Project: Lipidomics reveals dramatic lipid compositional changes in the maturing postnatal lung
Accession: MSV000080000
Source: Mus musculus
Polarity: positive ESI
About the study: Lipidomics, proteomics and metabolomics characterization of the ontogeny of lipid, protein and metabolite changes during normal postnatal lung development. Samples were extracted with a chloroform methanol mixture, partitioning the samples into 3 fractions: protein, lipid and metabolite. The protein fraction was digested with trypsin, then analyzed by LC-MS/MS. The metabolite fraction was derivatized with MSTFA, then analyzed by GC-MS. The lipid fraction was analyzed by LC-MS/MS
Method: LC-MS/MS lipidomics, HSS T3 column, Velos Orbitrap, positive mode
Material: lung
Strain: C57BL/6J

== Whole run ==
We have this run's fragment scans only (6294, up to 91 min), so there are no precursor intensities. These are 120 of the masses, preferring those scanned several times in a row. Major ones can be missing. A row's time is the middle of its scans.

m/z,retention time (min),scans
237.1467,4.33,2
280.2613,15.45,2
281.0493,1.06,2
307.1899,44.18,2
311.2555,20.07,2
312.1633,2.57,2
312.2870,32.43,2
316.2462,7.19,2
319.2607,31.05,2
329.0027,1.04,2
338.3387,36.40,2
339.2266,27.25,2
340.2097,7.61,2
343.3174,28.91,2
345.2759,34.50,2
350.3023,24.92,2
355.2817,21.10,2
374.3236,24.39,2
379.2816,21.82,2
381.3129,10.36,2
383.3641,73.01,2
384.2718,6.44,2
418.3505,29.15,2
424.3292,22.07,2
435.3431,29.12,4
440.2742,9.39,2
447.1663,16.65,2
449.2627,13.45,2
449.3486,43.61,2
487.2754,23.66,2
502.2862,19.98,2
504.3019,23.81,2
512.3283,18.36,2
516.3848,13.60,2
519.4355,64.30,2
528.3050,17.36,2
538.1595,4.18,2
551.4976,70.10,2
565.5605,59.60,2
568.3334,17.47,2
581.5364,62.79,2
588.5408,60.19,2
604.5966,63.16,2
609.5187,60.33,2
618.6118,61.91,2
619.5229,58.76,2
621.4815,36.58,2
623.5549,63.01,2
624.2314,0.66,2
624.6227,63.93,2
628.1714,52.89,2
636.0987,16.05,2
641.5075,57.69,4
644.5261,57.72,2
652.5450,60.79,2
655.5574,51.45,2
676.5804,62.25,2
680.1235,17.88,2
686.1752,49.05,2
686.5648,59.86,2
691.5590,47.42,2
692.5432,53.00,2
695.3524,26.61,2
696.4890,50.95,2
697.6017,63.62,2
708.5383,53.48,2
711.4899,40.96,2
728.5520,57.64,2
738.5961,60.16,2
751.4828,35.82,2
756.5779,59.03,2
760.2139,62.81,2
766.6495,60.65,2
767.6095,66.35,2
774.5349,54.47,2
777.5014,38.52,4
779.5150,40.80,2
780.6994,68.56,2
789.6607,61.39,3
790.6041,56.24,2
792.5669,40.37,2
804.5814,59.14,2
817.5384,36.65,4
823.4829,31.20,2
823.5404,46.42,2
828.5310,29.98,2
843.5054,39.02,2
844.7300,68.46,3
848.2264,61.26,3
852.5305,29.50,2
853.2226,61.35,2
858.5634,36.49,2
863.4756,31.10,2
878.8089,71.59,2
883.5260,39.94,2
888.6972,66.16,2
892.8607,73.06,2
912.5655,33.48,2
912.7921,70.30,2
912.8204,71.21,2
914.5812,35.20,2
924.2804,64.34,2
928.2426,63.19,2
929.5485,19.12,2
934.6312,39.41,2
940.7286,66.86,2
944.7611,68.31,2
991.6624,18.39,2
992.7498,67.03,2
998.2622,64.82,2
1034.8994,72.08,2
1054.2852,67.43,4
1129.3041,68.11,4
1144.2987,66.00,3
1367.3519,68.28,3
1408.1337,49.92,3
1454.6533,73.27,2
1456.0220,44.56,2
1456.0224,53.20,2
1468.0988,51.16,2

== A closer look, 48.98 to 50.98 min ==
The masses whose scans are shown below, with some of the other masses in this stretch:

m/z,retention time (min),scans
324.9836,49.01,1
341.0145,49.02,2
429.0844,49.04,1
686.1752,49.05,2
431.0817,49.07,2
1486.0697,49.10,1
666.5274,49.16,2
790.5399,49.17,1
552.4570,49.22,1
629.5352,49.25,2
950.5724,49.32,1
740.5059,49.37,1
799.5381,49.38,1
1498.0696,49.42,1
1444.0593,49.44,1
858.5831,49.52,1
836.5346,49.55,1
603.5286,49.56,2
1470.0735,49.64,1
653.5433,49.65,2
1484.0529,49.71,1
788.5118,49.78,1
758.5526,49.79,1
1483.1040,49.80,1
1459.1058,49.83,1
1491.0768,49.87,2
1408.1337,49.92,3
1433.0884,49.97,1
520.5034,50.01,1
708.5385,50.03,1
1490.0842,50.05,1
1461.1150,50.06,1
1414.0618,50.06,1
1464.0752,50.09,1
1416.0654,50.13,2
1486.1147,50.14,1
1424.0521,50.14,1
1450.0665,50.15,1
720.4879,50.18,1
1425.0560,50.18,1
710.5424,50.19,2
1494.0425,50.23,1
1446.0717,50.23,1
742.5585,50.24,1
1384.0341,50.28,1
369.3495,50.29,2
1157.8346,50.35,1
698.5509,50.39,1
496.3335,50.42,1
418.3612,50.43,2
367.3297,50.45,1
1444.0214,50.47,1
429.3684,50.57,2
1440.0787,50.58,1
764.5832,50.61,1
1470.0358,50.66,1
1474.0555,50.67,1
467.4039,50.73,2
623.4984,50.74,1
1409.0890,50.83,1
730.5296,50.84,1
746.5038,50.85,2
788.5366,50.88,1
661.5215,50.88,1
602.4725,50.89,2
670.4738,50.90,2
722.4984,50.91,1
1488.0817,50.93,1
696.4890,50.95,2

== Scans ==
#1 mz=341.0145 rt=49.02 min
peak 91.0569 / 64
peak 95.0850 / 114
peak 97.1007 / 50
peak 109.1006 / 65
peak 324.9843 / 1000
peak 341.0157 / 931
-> Small ions: 109.1006 C8H13+, 97.1007 C7H13+, 95.0850 C7H11+. Ranked ion formulas (unconfirmed): C10H13O11S+ 0.19.

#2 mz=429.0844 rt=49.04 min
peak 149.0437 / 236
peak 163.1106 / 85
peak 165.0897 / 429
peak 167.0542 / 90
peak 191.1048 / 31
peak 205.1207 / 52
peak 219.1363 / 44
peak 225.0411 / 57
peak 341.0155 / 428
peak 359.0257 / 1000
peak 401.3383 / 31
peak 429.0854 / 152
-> Likely siloxane background ion. Estimated probability 0.95.

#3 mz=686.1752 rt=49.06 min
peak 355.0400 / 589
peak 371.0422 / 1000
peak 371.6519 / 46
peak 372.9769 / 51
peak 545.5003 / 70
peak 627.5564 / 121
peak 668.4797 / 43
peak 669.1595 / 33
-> Likely siloxane background ion. A better scan would help confirm this. Estimated probability 0.93.

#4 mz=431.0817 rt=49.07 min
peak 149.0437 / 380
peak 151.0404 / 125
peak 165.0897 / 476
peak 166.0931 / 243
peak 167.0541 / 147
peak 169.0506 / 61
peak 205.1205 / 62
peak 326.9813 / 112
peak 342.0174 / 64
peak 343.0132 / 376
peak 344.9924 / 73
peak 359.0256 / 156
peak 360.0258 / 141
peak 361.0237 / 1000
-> Likely metal adduct ion. Estimated probability 0.54.

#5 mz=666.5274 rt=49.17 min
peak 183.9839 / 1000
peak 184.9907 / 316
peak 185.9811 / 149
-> Likely inorganic or metal-containing ion. Estimated probability 0.65.

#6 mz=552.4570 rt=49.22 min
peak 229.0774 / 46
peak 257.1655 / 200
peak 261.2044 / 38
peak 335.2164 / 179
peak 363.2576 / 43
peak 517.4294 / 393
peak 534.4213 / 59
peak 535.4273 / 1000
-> Composition C33H62NO5+; not identified further. A better scan would help confirm this.

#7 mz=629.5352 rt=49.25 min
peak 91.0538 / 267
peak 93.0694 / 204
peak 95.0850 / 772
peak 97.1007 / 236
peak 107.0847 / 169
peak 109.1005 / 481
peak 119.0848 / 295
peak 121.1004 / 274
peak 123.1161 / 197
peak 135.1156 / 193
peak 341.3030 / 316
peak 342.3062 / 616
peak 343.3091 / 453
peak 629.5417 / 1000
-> Small ions: 135.1156 C10H15+, 123.1161 C9H15+, 121.1004 C9H13+, 119.0848 C9H11+, 109.1005 C8H13+, 107.0847 C8H11+, 97.1007 C7H13+, 95.0850 C7H11+, 93.0694 C7H9+, 91.0538 C7H7+. Possible markers: 91.0538 (benzyl or tropylium).

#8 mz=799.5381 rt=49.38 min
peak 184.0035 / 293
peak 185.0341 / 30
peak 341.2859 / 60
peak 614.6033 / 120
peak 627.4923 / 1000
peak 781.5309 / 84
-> Ion formula probably C44H80O10P+.
Fragment ions:
- 781.5309 C44H78O9P+ loss of H2O

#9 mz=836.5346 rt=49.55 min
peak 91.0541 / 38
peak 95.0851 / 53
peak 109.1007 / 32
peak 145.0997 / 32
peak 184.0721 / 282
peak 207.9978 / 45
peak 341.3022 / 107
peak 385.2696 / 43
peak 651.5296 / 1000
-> Lipid: PS 40:6 (C46H78NO10P, [M+H]+).
Fragment ions:
- 95.0851 C7H11+
- 341.3022 C21H41O3+

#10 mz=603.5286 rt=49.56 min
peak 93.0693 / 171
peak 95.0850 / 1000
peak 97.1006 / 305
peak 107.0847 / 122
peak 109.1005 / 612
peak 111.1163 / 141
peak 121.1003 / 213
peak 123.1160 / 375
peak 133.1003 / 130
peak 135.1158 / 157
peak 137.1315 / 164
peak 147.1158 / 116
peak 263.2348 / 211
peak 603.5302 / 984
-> Likely formula C39H72O5 ([M+H-H2O]+, ion C39H71O4+). Estimated probability 0.92. Class: Glycerolipids.
Fragment ions:
- 93.0693 C7H9+
- 95.0850 C7H11+
- 97.1006 C7H13+
- 107.0847 C8H11+
- 109.1005 C8H13+
- 111.1163 C8H15+
- 121.1003 C9H13+
- 123.1160 C9H15+
- 133.1003 C10H13+
- 135.1158 C10H15+
- 137.1315 C10H17+
- 147.1158 C11H15+
- 263.2348 C18H31O+
- 603.5302 C39H71O4+ precursor

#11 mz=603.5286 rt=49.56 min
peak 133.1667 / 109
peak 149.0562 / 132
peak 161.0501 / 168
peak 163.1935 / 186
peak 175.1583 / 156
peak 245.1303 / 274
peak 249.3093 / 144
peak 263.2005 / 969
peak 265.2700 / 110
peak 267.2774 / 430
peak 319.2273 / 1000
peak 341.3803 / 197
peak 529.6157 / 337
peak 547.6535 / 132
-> Composition C39H71O4+; not identified further. A better scan would help confirm this.

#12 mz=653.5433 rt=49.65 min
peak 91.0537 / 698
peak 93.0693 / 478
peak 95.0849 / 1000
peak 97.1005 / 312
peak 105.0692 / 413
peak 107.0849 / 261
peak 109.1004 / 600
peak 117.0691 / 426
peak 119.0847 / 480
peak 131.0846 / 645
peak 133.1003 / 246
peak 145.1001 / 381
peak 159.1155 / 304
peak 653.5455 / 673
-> Composition C43H73O4+; not identified further. Estimated probability 0.98. Class: Glycerolipids.
Fragment ions:
- 91.0537 C7H7+
- 93.0693 C7H9+
- 95.0849 C7H11+
- 97.1005 C7H13+
- 105.0692 C8H9+
- 107.0849 C8H11+
- 109.1004 C8H13+
- 117.0691 C9H9+
- 119.0847 C9H11+
- 131.0846 C10H11+
- 133.1003 C10H13+
- 145.1001 C11H13+
- 159.1155 C12H15+
- 653.5455 C43H73O4+ precursor

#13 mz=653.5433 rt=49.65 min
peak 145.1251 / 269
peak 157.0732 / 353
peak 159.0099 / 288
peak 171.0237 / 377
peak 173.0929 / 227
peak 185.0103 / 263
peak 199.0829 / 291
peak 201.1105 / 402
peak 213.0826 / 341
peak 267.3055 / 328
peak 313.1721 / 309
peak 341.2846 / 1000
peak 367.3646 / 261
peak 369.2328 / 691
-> Composition C43H73O4+; not identified further. A better scan would help confirm this. Some main peaks are unassigned, so the spectrum may be mixed.

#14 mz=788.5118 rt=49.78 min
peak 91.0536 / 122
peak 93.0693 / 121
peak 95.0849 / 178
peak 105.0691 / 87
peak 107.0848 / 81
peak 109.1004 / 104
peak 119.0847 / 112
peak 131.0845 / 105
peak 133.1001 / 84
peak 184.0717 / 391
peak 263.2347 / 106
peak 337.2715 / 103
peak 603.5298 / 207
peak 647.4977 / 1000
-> Composition C45H75NO8P+; not identified further. Estimated probability 1.00. Class: Glycerophospholipids.
Fragment ions:
- 91.0536 C7H7+
- 93.0693 C7H9+
- 95.0849 C7H11+
- 105.0691 C8H9+
- 107.0848 C8H11+
- 109.1004 C8H13+
- 119.0847 C9H11+
- 131.0845 C10H11+
- 133.1001 C10H13+
- 184.0717 C5H15NO4P+
- 263.2347 C18H31O+
- 337.2715 C21H37O3+
- 603.5298 C39H71O4+

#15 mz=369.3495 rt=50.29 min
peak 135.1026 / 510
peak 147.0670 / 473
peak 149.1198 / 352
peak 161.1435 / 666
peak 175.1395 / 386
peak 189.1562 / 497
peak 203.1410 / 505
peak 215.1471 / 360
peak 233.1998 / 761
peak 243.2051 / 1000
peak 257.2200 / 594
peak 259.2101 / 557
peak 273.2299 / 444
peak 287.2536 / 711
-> Composition C27H45+; not identified further. A better scan would help confirm this. Some main peaks are unassigned, so the spectrum may be mixed.

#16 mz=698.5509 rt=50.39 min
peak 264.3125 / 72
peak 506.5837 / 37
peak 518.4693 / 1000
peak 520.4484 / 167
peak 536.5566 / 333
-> Likely inorganic or metal-containing ion. A better scan would help confirm this. Estimated probability 0.78.

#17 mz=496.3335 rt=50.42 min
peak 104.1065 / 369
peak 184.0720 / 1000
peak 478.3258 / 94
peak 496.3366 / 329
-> Fragments are those of a lysophosphatidylcholine. Mass fits LPC 16:0, C24H50NO7P, as [M+H]+. The spectrum gives chain length, not branching or attachment site.
Fragment ions:
- 104.1065 C5H14NO+
- 184.0720 C5H15NO4P+
- 478.3258 C24H49NO6P+ loss of H2O
- 496.3366 C24H51NO7P+ precursor

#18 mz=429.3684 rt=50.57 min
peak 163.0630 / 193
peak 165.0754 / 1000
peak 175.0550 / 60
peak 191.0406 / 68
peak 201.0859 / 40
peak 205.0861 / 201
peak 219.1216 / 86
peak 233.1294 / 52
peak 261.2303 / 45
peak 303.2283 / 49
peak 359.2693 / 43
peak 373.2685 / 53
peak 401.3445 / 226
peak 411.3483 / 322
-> Composition C29H49O2+; not identified further. A better scan would help confirm this. Some main peaks are unassigned, so the spectrum may be mixed.

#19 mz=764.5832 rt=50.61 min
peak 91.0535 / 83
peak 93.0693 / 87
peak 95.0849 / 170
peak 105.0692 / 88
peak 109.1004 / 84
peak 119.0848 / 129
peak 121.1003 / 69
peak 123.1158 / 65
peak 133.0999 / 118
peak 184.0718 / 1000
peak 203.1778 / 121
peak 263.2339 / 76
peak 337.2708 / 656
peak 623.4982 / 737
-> Small ions: 133.0999 C10H13+, 123.1158 C9H15+, 121.1003 C9H13+, 119.0848 C9H11+, 109.1004 C8H13+, 105.0692 C8H9+, 95.0849 C7H11+, 93.0693 C7H9+, 91.0535 C7H7+.

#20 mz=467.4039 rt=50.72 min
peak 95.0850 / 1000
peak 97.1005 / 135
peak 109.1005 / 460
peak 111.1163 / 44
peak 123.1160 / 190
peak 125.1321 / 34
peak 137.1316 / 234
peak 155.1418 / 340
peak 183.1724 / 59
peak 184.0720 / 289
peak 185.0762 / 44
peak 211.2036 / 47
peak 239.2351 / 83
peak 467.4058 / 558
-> Ion formula probably C29H55O4+.
Fragment ions:
- 95.0850 C7H11+
- 97.1005 C7H13+
- 109.1005 C8H13+
- 111.1163 C8H15+
- 123.1160 C9H15+
- 137.1316 C10H17+
- 155.1418 C10H19O+
- 183.1724 C12H23O+
- 211.2036 C14H27O+
- 239.2351 C16H31O+
- 467.4058 C29H55O4+ precursor

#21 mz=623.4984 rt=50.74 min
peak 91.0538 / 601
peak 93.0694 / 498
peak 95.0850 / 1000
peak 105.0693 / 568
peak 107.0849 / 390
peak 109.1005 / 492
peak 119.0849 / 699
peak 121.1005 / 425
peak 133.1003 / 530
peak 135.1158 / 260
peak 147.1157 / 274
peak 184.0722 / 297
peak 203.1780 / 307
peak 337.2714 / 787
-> Likely formula C41H68O5 ([M+H-H2O]+, ion C41H67O4+). Estimated probability 0.93. Class: Glycerolipids.
Fragment ions:
- 91.0538 C7H7+
- 93.0694 C7H9+
- 95.0850 C7H11+
- 105.0693 C8H9+
- 107.0849 C8H11+
- 109.1005 C8H13+
- 119.0849 C9H11+
- 121.1005 C9H13+
- 133.1003 C10H13+
- 135.1158 C10H15+
- 147.1157 C11H15+
- 203.1780 C15H23+
- 337.2714 C21H37O3+

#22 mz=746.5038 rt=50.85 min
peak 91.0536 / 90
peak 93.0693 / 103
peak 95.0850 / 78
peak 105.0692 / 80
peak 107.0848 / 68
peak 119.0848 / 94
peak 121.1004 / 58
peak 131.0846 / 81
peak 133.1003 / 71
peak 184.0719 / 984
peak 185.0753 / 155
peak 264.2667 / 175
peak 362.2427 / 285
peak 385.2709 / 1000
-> Formula only (level 4): ion C43H73NO7P+; adduct uncertain.
Fragment ions:
- 91.0536 C7H7+
- 93.0693 C7H9+
- 95.0850 C7H11+
- 105.0692 C8H9+
- 107.0848 C8H11+
- 119.0848 C9H11+
- 121.1004 C9H13+
- 131.0846 C10H11+
- 133.1003 C10H13+
- 184.0719 C5H15NO4P+
- 264.2667 C18H34N+
- 362.2427 C18H37NO4P+
- 385.2709 C25H37O3+

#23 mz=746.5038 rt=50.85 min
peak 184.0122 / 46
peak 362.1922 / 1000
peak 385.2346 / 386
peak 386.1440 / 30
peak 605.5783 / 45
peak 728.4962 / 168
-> Neutral losses: H2O to 728.4962. Ranked ion formulas (unconfirmed): C41H74NNaO7P+ 0.79. If right, neutral C41H74NO7P, [M+Na]+. If C41H74NNaO7P+: assigned ions: 728.4962 C41H72NNaO6P+, 385.2346 C24H33O4+, 184.0122 C5H8NNaO3P+.

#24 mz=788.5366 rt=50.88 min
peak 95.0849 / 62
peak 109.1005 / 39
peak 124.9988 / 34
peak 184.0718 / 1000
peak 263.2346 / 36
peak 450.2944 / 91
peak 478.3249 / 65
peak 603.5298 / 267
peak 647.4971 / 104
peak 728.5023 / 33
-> Likely formula C42H78NO10P ([M+H]+, ion C42H79NO10P+). A better scan would help confirm this. Estimated probability 0.76.
Fragment ions:
- 95.0849 C7H11+
- 184.0718 C5H15NO4P+
- 450.2944 C22H45NO6P+
- 478.3249 C24H49NO6P+
- 603.5298 C39H71O4+
- 647.4971 C36H72O7P+

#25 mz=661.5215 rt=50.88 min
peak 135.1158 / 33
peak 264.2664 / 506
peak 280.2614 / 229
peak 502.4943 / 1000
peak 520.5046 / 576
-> Likely the lipid PE-Cer 34:1;O2 (C36H73N2O6P, [M+H]+). Estimated probability 0.83.
Fragment ions:
- 264.2664 C18H34N+
- 280.2614 C18H34NO+
- 502.4943 C34H64NO+
- 520.5046 C34H66NO2+

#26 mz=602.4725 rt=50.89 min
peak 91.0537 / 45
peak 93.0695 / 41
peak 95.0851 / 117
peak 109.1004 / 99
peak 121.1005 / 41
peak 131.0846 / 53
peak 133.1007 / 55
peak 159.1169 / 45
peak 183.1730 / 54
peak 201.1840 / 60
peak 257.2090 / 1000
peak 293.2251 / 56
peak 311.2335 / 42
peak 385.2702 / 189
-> Ion formula probably C37H64NO5+.
Fragment ions:
- 91.0537 C7H7+
- 93.0695 C7H9+
- 95.0851 C7H11+
- 109.1004 C8H13+
- 121.1005 C9H13+
- 131.0846 C10H11+
- 133.1007 C10H13+
- 183.1730 C12H23O+
- 201.1840 C12H25O2+
- 257.2090 C15H29O3+
- 293.2251 C22H29+
- 385.2702 C25H37O3+

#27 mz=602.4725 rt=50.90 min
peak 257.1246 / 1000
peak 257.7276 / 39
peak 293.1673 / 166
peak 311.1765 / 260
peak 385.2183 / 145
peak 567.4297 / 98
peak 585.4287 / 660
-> Ion formula probably C37H64NO5+. Estimated probability 0.55.
Fragment ions:
- 257.1246 C12H19NO5+•
- 311.1765 C24H23+

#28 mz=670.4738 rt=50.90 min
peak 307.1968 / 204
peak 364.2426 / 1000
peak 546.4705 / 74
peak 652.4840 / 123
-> Composition C37H69NO7P+; not identified further. A better scan would help confirm this.

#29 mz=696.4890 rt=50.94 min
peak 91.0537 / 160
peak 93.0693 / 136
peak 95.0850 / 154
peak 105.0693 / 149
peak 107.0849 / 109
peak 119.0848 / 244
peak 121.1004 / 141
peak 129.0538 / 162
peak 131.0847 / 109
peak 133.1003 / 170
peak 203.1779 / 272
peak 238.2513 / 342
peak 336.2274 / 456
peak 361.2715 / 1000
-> Likely formula C39H70NO7P ([M+H]+, ion C39H71NO7P+). Estimated probability 0.99. Class: Glycerophospholipids.
Fragment ions:
- 91.0537 C7H7+
- 93.0693 C7H9+
- 95.0850 C7H11+
- 105.0693 C8H9+
- 107.0849 C8H11+
- 119.0848 C9H11+
- 121.1004 C9H13+
- 129.0538 C6H9O3+
- 131.0847 C10H11+
- 133.1003 C10H13+
- 203.1779 C15H23+
- 238.2513 C16H32N+
- 336.2274 C16H35NO4P+
- 361.2715 C23H37O3+

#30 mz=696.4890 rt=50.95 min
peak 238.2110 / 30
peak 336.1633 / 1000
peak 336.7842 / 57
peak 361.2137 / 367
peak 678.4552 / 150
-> Composition C39H71NO7P+; not identified further. A better scan would help confirm this.

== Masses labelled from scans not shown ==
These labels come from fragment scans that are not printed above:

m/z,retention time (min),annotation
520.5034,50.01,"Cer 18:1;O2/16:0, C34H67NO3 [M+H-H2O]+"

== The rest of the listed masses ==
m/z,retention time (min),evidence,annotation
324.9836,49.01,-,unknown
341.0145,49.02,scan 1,unknown
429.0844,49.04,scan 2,probably a siloxane background ion
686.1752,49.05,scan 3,probably a siloxane background ion
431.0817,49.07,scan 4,probably a metal adduct ion
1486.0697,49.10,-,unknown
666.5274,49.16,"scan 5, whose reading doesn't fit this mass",unknown
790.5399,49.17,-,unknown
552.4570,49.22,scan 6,probably C33H62NO5+
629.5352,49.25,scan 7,unknown
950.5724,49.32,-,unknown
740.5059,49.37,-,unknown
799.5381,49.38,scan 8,tentatively C44H80O10P+
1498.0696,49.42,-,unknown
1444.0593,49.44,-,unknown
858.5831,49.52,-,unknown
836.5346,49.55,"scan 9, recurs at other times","PS 40:6, C46H78NO10P [M+H]+ (perhaps background, or a peak's tail)"
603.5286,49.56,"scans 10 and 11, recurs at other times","probably C39H72O5 [M+H-H2O]+ (perhaps background, or a peak's tail)"
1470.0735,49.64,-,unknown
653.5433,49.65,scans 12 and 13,C43H73O4+
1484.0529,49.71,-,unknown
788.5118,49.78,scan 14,C45H75NO8P+
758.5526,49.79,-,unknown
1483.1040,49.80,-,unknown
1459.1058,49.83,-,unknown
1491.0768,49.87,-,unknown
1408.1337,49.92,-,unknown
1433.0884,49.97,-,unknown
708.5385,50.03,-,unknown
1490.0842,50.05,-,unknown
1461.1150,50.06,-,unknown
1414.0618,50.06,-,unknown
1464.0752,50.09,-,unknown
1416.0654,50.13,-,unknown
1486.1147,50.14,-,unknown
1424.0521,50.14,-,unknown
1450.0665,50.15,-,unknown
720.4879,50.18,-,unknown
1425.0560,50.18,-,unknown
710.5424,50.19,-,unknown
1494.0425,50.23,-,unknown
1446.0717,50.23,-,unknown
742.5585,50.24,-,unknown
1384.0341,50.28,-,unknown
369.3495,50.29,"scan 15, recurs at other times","probably C27H45+ (the spectrum may be mixed) (perhaps background, or a peak's tail)"
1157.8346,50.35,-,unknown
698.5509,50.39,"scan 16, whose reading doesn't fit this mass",unknown
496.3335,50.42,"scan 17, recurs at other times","LPC 16:0, C24H50NO7P [M+H]+ (perhaps background, or a peak's tail)"
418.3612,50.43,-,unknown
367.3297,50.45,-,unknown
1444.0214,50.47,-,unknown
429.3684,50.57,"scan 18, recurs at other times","probably C29H49O2+ (the spectrum may be mixed) (perhaps background, or a peak's tail)"
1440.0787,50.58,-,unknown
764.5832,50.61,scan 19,unknown
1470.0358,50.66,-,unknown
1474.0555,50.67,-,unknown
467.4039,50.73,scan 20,tentatively C29H55O4+
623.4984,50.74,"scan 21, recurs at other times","probably C41H68O5 [M+H-H2O]+ (perhaps background, or a peak's tail)"
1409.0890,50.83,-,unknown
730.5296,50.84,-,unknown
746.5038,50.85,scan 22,C43H73NO7P+
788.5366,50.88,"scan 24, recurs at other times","probably C42H78NO10P [M+H]+ (perhaps background, or a peak's tail)"
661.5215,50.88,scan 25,"likely PE-Cer 34:1;O2, C36H73N2O6P [M+H]+"
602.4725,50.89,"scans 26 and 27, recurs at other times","tentatively C37H64NO5+ (perhaps background, or a peak's tail)"
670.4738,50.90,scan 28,probably C37H69NO7P+
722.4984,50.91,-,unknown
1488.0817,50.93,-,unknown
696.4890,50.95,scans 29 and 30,probably C39H70NO7P [M+H]+